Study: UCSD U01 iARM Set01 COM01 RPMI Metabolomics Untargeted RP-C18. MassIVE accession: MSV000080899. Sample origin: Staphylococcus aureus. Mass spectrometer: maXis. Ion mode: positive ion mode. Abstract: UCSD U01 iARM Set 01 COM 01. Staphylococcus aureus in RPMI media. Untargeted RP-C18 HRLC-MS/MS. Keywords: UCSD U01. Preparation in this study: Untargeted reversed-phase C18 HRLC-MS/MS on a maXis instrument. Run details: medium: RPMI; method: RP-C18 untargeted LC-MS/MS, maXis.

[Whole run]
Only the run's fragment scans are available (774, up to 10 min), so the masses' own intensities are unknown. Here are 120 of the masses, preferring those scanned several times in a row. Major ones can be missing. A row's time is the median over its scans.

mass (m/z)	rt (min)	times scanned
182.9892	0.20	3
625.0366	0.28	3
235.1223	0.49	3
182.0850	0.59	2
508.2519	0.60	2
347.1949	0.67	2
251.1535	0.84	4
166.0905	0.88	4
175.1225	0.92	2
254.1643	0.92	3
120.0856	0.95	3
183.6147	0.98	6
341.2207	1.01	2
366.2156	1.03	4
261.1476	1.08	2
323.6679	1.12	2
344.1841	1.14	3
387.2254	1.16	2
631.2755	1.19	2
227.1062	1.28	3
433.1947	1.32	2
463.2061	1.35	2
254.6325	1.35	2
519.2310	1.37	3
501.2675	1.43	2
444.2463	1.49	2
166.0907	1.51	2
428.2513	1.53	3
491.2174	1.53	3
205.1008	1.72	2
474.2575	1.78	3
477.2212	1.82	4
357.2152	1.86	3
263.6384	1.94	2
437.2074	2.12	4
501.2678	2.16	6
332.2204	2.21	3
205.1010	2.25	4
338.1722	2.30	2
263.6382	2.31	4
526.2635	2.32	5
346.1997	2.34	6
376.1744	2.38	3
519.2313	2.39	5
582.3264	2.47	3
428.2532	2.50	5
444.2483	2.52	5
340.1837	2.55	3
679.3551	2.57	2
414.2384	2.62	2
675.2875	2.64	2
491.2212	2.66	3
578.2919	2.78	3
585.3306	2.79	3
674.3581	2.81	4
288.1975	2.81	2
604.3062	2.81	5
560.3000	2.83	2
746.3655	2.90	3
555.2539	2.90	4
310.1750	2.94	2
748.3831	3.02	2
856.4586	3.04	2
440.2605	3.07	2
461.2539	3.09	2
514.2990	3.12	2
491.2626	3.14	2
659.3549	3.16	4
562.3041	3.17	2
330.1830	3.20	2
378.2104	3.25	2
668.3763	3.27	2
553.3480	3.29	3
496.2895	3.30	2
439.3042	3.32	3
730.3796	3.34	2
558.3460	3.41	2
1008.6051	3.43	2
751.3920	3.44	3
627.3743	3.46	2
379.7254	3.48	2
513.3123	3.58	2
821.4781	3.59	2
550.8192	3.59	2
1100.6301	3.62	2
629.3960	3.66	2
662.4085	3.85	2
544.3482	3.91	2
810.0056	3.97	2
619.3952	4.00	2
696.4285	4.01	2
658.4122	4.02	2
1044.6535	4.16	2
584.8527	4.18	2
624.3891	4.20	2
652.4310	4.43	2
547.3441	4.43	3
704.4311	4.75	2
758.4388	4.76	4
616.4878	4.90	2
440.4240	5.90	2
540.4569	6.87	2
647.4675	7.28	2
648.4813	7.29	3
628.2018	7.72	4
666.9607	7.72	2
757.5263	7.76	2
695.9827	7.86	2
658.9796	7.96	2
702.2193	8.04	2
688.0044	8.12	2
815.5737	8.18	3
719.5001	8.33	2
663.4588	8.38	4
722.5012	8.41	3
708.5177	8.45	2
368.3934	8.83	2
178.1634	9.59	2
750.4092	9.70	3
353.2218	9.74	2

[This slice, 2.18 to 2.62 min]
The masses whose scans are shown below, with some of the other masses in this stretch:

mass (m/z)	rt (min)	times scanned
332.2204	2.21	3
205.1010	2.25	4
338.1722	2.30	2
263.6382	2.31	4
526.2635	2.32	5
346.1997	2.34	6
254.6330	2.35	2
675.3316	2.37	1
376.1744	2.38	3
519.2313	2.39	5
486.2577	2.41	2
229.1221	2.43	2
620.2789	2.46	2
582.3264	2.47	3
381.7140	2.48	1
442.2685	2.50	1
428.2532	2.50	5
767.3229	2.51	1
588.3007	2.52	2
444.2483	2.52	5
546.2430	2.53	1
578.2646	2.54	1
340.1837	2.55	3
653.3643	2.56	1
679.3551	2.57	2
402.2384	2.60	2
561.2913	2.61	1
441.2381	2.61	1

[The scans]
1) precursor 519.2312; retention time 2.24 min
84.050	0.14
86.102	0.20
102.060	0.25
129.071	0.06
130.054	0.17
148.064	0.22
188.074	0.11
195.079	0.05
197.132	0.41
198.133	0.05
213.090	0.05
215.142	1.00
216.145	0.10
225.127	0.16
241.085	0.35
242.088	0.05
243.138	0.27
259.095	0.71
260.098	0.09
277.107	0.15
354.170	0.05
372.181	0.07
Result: Ion C21H35N4O11+, likely [M+H]+ of C21H34N4O11; structure open. This scan alone may not settle the call.
Candidates for C21H34N4O11 [M+H]+, with the chance of each:
- CC(C)CC(NC(=O)C(N)CCC(=O)O)C(=O)NC(CCC(=O)O)C(=O)NC(CCC(=O)O)C(=O)O (in silico) (0.13)
- none of these (0.87)
Peak assignments:
- 243.138 C16H19O2+
- 225.127 C16H17O+
- 215.142 C15H19O+
- 197.132 C15H17+
- 129.071 C10H9+

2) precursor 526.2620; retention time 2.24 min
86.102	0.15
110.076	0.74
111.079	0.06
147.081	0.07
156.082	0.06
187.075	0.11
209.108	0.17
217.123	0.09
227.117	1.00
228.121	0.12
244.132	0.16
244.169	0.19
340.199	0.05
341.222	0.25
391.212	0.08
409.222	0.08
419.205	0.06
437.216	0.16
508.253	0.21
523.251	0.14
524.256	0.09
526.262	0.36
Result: [M+H]+ of C22H35N7O8; a weak lead is CC(C)CC(NC(=O)CNC(=O)C(N)CCC(=O)O)C(=O)NC(Cc1cnc[nH]1)C(=O)NC(C)C(=O)O or something close to it. Likely class: Polypeptides. This scan alone may not settle the call.
Candidates for C22H35N7O8 [M+H]+, with the chance of each:
- CC(C)CC(NC(=O)CNC(=O)C(N)CCC(=O)O)C(=O)NC(Cc1cnc[nH]1)C(=O)NC(C)C(=O)O (0.22)
- CCC(C)C(NC(=O)CNC(=O)C(N)CCC(=O)O)C(=O)NC(Cc1cnc[nH]1)C(=O)NC(C)C(=O)O (in silico) (0.03)
- none of these (0.75)
Peak assignments:
- 508.253 C22H34N7O7+ loss of H2O
- 437.216 C19H29N6O6+ loss of C3H7NO2
- 419.205 C19H27N6O5+ loss of C3H9NO3
- 409.222 C18H29N6O5+ loss of C4H7NO3
- 244.169 C16H22NO+
- 227.117 C14H15N2O+
- 217.123 C14H17O2+
- 209.108 C14H13N2+
- 156.082 C11H10N+
- 147.081 C10H11O+

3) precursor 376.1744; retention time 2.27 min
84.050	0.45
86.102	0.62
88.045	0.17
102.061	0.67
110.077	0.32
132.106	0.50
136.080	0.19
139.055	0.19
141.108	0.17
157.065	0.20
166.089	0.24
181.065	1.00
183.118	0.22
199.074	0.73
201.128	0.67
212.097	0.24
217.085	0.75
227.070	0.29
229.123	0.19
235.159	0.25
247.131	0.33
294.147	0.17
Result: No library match. No formula scored well. Losses from the precursor: C5H7NO3 to 247.131.

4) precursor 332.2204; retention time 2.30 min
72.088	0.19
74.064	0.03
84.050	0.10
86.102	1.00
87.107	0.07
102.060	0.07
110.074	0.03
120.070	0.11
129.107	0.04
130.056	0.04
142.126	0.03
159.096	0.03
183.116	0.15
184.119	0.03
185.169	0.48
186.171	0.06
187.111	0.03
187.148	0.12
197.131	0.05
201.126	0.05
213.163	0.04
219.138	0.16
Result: Best ion formula, uncertain: C15H30N3O5+. Much of the strong signal is not assigned to this ion.

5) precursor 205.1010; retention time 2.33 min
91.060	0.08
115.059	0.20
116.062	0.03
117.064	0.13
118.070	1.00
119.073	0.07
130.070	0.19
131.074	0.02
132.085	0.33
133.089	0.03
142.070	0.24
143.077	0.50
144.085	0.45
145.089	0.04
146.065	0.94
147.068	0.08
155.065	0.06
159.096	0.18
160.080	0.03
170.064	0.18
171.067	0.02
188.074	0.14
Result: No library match. Formula candidates: C8H17N2O2S+ 0.89. The first would be C8H16N2O2S as [M+H]+. Assuming C8H17N2O2S+: assigned product ions: 188.074 C8H14NO2S+, 170.064 C8H12NOS+, 159.096 C7H15N2S+, 155.065 C7H11N2S+, 146.065 C6H12NOS+, 144.085 C7H14NS+, 142.070 C7H12NS+, 132.085 C6H14NS+, 130.070 C6H12NS+, 118.070 C5H12NS+, 115.059 C6H11S+. Losses from the precursor: NH3 to 188.074, H2O + NH3 to 170.064, CH2O2 to 159.096, C2H5NO2 to 130.070.

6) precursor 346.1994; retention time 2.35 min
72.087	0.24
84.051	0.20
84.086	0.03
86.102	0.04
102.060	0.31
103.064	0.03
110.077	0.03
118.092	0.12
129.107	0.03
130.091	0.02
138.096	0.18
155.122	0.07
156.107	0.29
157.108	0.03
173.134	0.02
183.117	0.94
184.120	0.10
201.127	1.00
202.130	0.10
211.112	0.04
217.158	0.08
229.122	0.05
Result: Best ion formula, uncertain: C15H28N3O6+. This spectrum alone may not be enough to confirm it.
Candidates for C15H27N3O6 [M+H]+, with the chance of each:
- Leu-Val-Asp, CC(C)CC(N)C(=O)NC(C(=O)NC(CC(=O)O)C(=O)O)C(C)C (0.24)
- Ile-Val-Asp, CCC(C)C(N)C(=O)NC(C(=O)NC(CC(=O)O)C(=O)O)C(C)C (0.06)
- none of these (0.70)
Peak assignments:
- 201.127 C14H17O+
- 183.117 C14H15+

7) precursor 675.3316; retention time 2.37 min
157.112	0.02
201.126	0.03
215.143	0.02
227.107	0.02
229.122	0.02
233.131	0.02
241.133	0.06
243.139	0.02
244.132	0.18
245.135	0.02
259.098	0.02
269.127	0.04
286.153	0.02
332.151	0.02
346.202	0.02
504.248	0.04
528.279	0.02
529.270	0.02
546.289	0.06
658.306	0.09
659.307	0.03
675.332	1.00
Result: Best ion formula, uncertain: C27H47N8O12+. This scan alone may not settle the call.
Candidates for C27H46N8O12 [M+H]+, with the chance of each:
- CC(C)CC(NC(=O)C(CCC(=O)O)NC(=O)C(N)CCCN=C(N)N)C(=O)NC(CCC(=O)O)C(=O)NC(CCC(=O)O)C(=O)O (0.10)
- CCC(C)C(NC(=O)C(CCC(=O)O)NC(=O)C(N)CCCNC(=N)N)C(=O)NC(CCC(=O)O)C(=O)NC(CCC(=O)O)C(=O)O (in silico) (0.03)
- none of these (0.87)
Peak assignments:
- 675.332 C27H47N8O12+ precursor
- 659.307 C26H43N8O12+ loss of CH4
- 658.306 C27H44N7O12+ loss of NH3
- 546.289 C22H40N7O9+ loss of C5H7NO3
- 241.133 C15H17N2O+
- 233.131 C18H17+
- 215.143 C15H19O+

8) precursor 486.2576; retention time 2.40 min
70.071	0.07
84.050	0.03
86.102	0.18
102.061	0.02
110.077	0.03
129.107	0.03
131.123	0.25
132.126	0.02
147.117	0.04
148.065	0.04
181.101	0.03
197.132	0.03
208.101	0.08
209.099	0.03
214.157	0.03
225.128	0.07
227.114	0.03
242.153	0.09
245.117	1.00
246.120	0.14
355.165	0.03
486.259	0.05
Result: Best ion formula, uncertain: C21H36N5O8+.
Peak assignments:
- 486.259 C21H36N5O8+ precursor
- 245.117 C15H17O3+
- 242.153 C16H20NO+
- 225.128 C16H17O+
- 147.117 C11H15+

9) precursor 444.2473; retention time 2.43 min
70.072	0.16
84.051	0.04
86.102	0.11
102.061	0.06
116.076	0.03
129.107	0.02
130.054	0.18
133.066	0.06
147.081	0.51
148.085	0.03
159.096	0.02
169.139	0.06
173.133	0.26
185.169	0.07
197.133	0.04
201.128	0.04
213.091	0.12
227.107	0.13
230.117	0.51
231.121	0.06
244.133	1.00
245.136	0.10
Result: Ion C19H34N5O7+, likely [M+H]+ of C19H33N5O7; structure open. This scan alone may not settle the call.
Candidates for C19H33N5O7 [M+H]+, with the chance of each:
- CCC(C)C(NC(=O)C(N)CO)C(=O)N1CCCC1C(=O)NC(CCC(N)=O)C(=O)O (in silico) (0.10)
- CC(C)CC(NC(=O)C(N)CO)C(=O)N1CCCC1C(=O)NC(CCC(N)=O)C(=O)O (in silico) (0.05)
- none of these (0.85)
Peak assignments:
- 244.133 C15H18NO2+
- 230.117 C14H16NO2+
- 227.107 C15H15O2+
- 213.091 C14H13O2+
- 201.128 C14H17O+
- 197.133 C15H17+
- 173.133 C13H17+
- 147.081 C10H11O+
- 133.066 C9H9O+

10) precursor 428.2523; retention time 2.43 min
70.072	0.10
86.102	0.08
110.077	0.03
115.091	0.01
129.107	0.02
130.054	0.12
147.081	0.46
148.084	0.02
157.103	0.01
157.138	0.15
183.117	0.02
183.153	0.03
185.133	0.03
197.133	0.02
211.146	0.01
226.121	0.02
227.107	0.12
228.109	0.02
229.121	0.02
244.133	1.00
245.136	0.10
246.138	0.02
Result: Best ion formula, uncertain: C19H34N5O6+.
Candidates for C19H33N5O6 [M+H]+, with the chance of each:
- CCC(C)C(NC(=O)C(C)N)C(=O)N1CCCC1C(=O)NC(CCC(N)=O)C(=O)O (in silico) (0.09)
- CC(C)CC(NC(=O)C(C)N)C(=O)N1CCCC1C(=O)NC(CCC(N)=O)C(=O)O (in silico) (0.04)
- none of these (0.87)
Peak assignments:
- 227.107 C15H15O2+
- 147.081 C10H11O+

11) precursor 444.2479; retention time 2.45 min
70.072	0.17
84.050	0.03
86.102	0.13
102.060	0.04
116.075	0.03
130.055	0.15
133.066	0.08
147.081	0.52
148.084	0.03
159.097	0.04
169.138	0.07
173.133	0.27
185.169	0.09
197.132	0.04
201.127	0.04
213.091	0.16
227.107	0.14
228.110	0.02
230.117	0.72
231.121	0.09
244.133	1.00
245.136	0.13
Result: Ion C19H34N5O7+, likely [M+H]+ of C19H33N5O7; structure open. This scan alone may not settle the call.
Candidates for C19H33N5O7 [M+H]+, with the chance of each:
- CCC(C)C(NC(=O)C(N)CO)C(=O)N1CCCC1C(=O)NC(CCC(N)=O)C(=O)O (in silico) (0.10)
- CC(C)CC(NC(=O)C(N)CO)C(=O)N1CCCC1C(=O)NC(CCC(N)=O)C(=O)O (in silico) (0.05)
- none of these (0.85)
Peak assignments:
- 244.133 C15H18NO2+
- 230.117 C14H16NO2+
- 227.107 C15H15O2+
- 213.091 C14H13O2+
- 173.133 C13H17+
- 147.081 C10H11O+
- 133.066 C9H9O+

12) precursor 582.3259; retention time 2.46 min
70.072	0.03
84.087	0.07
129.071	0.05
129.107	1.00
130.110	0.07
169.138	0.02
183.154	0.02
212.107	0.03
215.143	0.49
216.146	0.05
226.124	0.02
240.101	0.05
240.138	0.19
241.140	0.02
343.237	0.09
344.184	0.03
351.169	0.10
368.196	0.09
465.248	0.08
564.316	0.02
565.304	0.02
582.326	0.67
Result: Ion C26H44N7O8+, likely [M+H]+ of C26H43N7O8; structure open.

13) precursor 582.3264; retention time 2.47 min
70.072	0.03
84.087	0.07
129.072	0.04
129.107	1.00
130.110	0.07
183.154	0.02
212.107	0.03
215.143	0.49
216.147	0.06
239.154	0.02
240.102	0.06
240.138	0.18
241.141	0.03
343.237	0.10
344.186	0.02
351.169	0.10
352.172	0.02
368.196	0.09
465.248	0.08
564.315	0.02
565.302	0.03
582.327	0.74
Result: Ion C26H44N7O8+, likely [M+H]+ of C26H43N7O8; structure open.

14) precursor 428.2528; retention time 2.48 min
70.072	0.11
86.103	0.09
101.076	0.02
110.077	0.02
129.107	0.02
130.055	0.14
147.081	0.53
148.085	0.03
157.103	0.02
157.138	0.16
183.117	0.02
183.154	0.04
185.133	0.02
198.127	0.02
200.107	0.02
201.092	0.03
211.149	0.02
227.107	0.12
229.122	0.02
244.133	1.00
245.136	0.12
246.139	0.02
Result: Best ion formula, uncertain: C19H34N5O6+.
Candidates for C19H33N5O6 [M+H]+, with the chance of each:
- CCC(C)C(NC(=O)C(C)N)C(=O)N1CCCC1C(=O)NC(CCC(N)=O)C(=O)O (in silico) (0.09)
- CC(C)CC(NC(=O)C(C)N)C(=O)N1CCCC1C(=O)NC(CCC(N)=O)C(=O)O (in silico) (0.04)
- none of these (0.87)
Peak assignments:
- 227.107 C15H15O2+
- 147.081 C10H11O+

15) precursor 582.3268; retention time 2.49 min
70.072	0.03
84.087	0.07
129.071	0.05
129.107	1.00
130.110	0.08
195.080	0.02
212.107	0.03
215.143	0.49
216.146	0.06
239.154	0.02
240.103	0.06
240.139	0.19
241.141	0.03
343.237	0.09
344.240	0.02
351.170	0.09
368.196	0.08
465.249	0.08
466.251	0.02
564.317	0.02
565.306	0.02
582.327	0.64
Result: Ion C26H44N7O8+, likely [M+H]+ of C26H43N7O8; structure open.

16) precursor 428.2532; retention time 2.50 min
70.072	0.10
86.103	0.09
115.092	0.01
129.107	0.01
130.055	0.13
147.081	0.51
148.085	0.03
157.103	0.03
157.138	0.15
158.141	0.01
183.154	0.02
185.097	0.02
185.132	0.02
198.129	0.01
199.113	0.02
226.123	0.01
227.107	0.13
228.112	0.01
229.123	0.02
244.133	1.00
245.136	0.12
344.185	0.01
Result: Best ion formula, uncertain: C19H34N5O6+.
Candidates for C19H33N5O6 [M+H]+, with the chance of each:
- CCC(C)C(NC(=O)C(C)N)C(=O)N1CCCC1C(=O)NC(CCC(N)=O)C(=O)O (in silico) (0.09)
- CC(C)CC(NC(=O)C(C)N)C(=O)N1CCCC1C(=O)NC(CCC(N)=O)C(=O)O (in silico) (0.04)
- none of these (0.87)
Peak assignments:
- 227.107 C15H15O2+
- 147.081 C10H11O+

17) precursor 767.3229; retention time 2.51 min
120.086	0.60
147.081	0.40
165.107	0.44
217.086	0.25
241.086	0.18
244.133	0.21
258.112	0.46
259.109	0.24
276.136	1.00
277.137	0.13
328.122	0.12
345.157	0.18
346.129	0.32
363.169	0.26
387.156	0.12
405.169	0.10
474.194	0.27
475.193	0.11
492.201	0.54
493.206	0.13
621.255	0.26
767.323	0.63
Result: [M+H]+ of C32H46N8O14; a weak lead is NC(=O)CCC(NC(=O)C(CCC(=O)O)NC(=O)C(CCC(=O)O)NC(=O)C(CO)NC(=O)C(CCC(N)=O)NC(=O)C(N)Cc1ccccc1)C(=O)O or something close to it.
Candidates for C32H46N8O14 [M+H]+, with the chance of each:
- NC(=O)CCC(NC(=O)C(CCC(=O)O)NC(=O)C(CCC(=O)O)NC(=O)C(CO)NC(=O)C(CCC(N)=O)NC(=O)C(N)Cc1ccccc1)C(=O)O (0.28)
- none of these (0.72)
Peak assignments:
- 767.323 C32H47N8O14+ precursor
- 217.086 C13H13O3+
- 147.081 C10H11O+

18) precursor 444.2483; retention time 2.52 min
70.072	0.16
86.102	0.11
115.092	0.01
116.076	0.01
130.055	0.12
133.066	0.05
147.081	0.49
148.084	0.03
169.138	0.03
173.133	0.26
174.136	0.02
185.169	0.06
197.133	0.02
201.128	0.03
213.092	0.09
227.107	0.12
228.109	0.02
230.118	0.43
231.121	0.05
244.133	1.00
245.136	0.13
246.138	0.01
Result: Ion C19H34N5O7+, likely [M+H]+ of C19H33N5O7; structure open. This scan alone may not settle the call.
Candidates for C19H33N5O7 [M+H]+, with the chance of each:
- CCC(C)C(NC(=O)C(N)CO)C(=O)N1CCCC1C(=O)NC(CCC(N)=O)C(=O)O (in silico) (0.11)
- CC(C)CC(NC(=O)C(N)CO)C(=O)N1CCCC1C(=O)NC(CCC(N)=O)C(=O)O (in silico) (0.06)
- none of these (0.83)
Peak assignments:
- 244.133 C15H18NO2+
- 230.118 C14H16NO2+
- 227.107 C15H15O2+
- 213.092 C14H13O2+
- 173.133 C13H17+
- 147.081 C10H11O+
- 133.066 C9H9O+

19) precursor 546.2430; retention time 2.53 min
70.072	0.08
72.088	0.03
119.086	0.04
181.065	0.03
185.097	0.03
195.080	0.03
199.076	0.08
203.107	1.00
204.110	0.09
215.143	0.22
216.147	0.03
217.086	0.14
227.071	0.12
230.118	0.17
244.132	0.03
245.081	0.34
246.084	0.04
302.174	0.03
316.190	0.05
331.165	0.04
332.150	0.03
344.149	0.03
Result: Ion C22H36N5O11+, likely [M+H]+ of C22H35N5O11; structure open.
Candidates for C22H35N5O11 [M+H]+, with the chance of each:
- CC(C)C(NC(=O)C(CCC(=O)O)NC(=O)C(N)CC(=O)O)C(=O)N1CCCC1C(=O)NC(CO)C(=O)O (in silico) (0.13)
- CC(C)C(NC(=O)C(CC(=O)O)NC(=O)C(N)CCC(=O)O)C(=O)N1CCCC1C(=O)NC(CO)C(=O)O (in silico) (0.04)
- none of these (0.83)
Peak assignments:
- 230.118 C14H16NO2+
- 227.071 C14H11O3+
- 217.086 C13H13O3+
- 215.143 C15H19O+
- 203.107 C13H15O2+
- 199.076 C13H11O2+

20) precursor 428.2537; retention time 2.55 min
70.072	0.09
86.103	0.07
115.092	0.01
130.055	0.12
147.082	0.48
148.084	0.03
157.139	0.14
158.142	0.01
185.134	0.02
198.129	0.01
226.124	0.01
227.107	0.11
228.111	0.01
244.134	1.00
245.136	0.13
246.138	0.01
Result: Best ion formula, uncertain: C19H34N5O6+. Much of the strong signal is not assigned to this ion.

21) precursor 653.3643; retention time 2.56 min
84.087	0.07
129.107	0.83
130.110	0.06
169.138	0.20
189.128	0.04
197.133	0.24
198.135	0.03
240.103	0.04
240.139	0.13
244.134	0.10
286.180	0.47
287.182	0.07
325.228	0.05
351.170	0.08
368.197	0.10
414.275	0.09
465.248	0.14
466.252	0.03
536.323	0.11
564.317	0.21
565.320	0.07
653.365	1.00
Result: Ion C29H49N8O9+, likely [M+H]+ of C29H48N8O9; structure open. Likely class: Polypeptides.
Candidates for C29H48N8O9 [M+H]+, with the chance of each:
- CC(NC(=O)C(NC(=O)C1CCCN1C(=O)C(CCCCN)NC(=O)C(CCC(N)=O)NC(=O)C1CCC(=O)N1)C(C)C)C(=O)O (in silico) (0.14)
- none of these (0.86)
Peak assignments:
- 653.365 C29H49N8O9+ precursor
- 564.317 C26H42N7O7+ loss of C3H7NO2
- 536.323 C25H42N7O6+ loss of C4H7NO3
- 244.134 C15H18NO2+
- 240.139 C16H18NO+
- 197.133 C15H17+
- 189.128 C13H17O+

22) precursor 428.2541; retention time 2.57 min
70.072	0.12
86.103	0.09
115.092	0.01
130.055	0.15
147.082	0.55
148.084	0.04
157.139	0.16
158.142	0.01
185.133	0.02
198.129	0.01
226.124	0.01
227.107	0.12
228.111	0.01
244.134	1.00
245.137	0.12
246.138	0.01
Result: Best ion formula, uncertain: C19H34N5O6+. Much of the strong signal is not assigned to this ion.

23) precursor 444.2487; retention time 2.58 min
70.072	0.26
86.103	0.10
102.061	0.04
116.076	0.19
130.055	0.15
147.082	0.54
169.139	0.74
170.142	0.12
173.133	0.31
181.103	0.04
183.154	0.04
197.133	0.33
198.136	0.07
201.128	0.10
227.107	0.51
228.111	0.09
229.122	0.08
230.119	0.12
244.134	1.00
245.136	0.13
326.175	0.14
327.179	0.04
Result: Ion C19H34N5O7+, likely [M+H]+ of C19H33N5O7; structure open. This scan alone may not settle the call.
Candidates for C19H33N5O7 [M+H]+, with the chance of each:
- CCC(C)C(NC(=O)C(N)CO)C(=O)N1CCCC1C(=O)NC(CCC(N)=O)C(=O)O (in silico) (0.11)
- CC(C)CC(NC(=O)C(N)CO)C(=O)N1CCCC1C(=O)NC(CCC(N)=O)C(=O)O (in silico) (0.06)
- none of these (0.83)
Peak assignments:
- 244.134 C15H18NO2+
- 230.119 C14H16NO2+
- 229.122 C15H17O2+
- 227.107 C15H15O2+
- 201.128 C14H17O+
- 197.133 C15H17+
- 173.133 C13H17+
- 147.082 C10H11O+

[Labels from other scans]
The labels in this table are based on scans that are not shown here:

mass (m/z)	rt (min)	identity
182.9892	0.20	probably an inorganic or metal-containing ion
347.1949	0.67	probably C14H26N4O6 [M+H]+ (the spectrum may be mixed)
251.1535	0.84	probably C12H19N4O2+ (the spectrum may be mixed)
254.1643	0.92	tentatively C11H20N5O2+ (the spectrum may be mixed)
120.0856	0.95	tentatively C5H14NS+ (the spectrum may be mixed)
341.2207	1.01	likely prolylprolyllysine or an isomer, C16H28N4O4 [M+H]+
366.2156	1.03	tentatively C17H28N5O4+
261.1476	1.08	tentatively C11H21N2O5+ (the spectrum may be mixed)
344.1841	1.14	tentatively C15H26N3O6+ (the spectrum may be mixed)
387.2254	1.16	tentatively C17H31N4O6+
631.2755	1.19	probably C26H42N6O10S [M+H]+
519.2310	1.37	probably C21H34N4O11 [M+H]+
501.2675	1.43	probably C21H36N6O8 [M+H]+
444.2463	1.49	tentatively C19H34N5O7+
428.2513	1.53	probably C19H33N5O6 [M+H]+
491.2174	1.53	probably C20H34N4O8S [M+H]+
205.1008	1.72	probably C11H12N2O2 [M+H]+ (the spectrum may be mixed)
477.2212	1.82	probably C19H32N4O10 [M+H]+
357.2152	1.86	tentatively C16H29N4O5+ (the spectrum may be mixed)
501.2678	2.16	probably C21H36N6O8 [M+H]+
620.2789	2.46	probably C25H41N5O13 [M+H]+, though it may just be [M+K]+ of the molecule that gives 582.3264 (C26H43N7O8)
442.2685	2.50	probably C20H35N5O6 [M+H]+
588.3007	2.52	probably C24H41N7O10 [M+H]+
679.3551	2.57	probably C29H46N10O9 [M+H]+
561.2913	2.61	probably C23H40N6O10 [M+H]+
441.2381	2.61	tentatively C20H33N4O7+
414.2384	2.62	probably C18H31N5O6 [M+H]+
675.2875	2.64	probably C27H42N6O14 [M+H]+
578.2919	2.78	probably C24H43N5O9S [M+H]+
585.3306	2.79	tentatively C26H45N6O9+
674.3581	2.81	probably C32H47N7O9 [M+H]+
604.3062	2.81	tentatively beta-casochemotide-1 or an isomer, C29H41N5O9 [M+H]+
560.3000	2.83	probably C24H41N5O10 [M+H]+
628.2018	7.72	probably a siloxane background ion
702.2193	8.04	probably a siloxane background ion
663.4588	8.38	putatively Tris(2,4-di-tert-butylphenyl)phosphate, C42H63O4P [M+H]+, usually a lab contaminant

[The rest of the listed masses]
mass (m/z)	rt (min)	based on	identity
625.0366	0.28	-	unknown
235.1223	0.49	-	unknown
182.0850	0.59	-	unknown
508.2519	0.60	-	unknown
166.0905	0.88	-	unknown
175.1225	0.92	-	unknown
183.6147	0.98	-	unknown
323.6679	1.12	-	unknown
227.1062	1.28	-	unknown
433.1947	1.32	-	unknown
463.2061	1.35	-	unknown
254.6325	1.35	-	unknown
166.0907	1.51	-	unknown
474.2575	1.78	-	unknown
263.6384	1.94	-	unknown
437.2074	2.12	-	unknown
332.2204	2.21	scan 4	tentatively C15H30N3O5+ (the spectrum may be mixed)
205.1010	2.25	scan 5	unknown
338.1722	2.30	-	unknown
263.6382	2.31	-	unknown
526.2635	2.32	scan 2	tentatively CC(C)CC(NC(=O)CNC(=O)C(N)CCC(=O)O)C(=O)NC(Cc1cnc[nH]1)C(=O)NC(C)C(=O)O or an isomer, C22H35N7O8 [M+H]+
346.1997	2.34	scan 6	tentatively C15H28N3O6+
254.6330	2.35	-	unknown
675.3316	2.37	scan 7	tentatively C27H47N8O12+
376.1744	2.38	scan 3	unknown
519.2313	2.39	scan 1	probably C21H34N4O11 [M+H]+
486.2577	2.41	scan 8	tentatively C21H36N5O8+
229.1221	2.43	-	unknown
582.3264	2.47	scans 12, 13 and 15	probably C26H43N7O8 [M+H]+
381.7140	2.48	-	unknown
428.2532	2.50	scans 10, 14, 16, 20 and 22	tentatively C19H34N5O6+
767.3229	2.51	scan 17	tentatively NC(=O)CCC(NC(=O)C(CCC(=O)O)NC(=O)C(CCC(=O)O)NC(=O)C(CO)NC(=O)C(CCC(N)=O)NC(=O)C(N)Cc1ccccc1)C(=O)O or an isomer, C32H46N8O14 [M+H]+
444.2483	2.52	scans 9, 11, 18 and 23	probably C19H33N5O7 [M+H]+
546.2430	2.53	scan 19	probably C22H35N5O11 [M+H]+
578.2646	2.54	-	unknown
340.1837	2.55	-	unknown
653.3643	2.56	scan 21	probably C29H48N8O9 [M+H]+
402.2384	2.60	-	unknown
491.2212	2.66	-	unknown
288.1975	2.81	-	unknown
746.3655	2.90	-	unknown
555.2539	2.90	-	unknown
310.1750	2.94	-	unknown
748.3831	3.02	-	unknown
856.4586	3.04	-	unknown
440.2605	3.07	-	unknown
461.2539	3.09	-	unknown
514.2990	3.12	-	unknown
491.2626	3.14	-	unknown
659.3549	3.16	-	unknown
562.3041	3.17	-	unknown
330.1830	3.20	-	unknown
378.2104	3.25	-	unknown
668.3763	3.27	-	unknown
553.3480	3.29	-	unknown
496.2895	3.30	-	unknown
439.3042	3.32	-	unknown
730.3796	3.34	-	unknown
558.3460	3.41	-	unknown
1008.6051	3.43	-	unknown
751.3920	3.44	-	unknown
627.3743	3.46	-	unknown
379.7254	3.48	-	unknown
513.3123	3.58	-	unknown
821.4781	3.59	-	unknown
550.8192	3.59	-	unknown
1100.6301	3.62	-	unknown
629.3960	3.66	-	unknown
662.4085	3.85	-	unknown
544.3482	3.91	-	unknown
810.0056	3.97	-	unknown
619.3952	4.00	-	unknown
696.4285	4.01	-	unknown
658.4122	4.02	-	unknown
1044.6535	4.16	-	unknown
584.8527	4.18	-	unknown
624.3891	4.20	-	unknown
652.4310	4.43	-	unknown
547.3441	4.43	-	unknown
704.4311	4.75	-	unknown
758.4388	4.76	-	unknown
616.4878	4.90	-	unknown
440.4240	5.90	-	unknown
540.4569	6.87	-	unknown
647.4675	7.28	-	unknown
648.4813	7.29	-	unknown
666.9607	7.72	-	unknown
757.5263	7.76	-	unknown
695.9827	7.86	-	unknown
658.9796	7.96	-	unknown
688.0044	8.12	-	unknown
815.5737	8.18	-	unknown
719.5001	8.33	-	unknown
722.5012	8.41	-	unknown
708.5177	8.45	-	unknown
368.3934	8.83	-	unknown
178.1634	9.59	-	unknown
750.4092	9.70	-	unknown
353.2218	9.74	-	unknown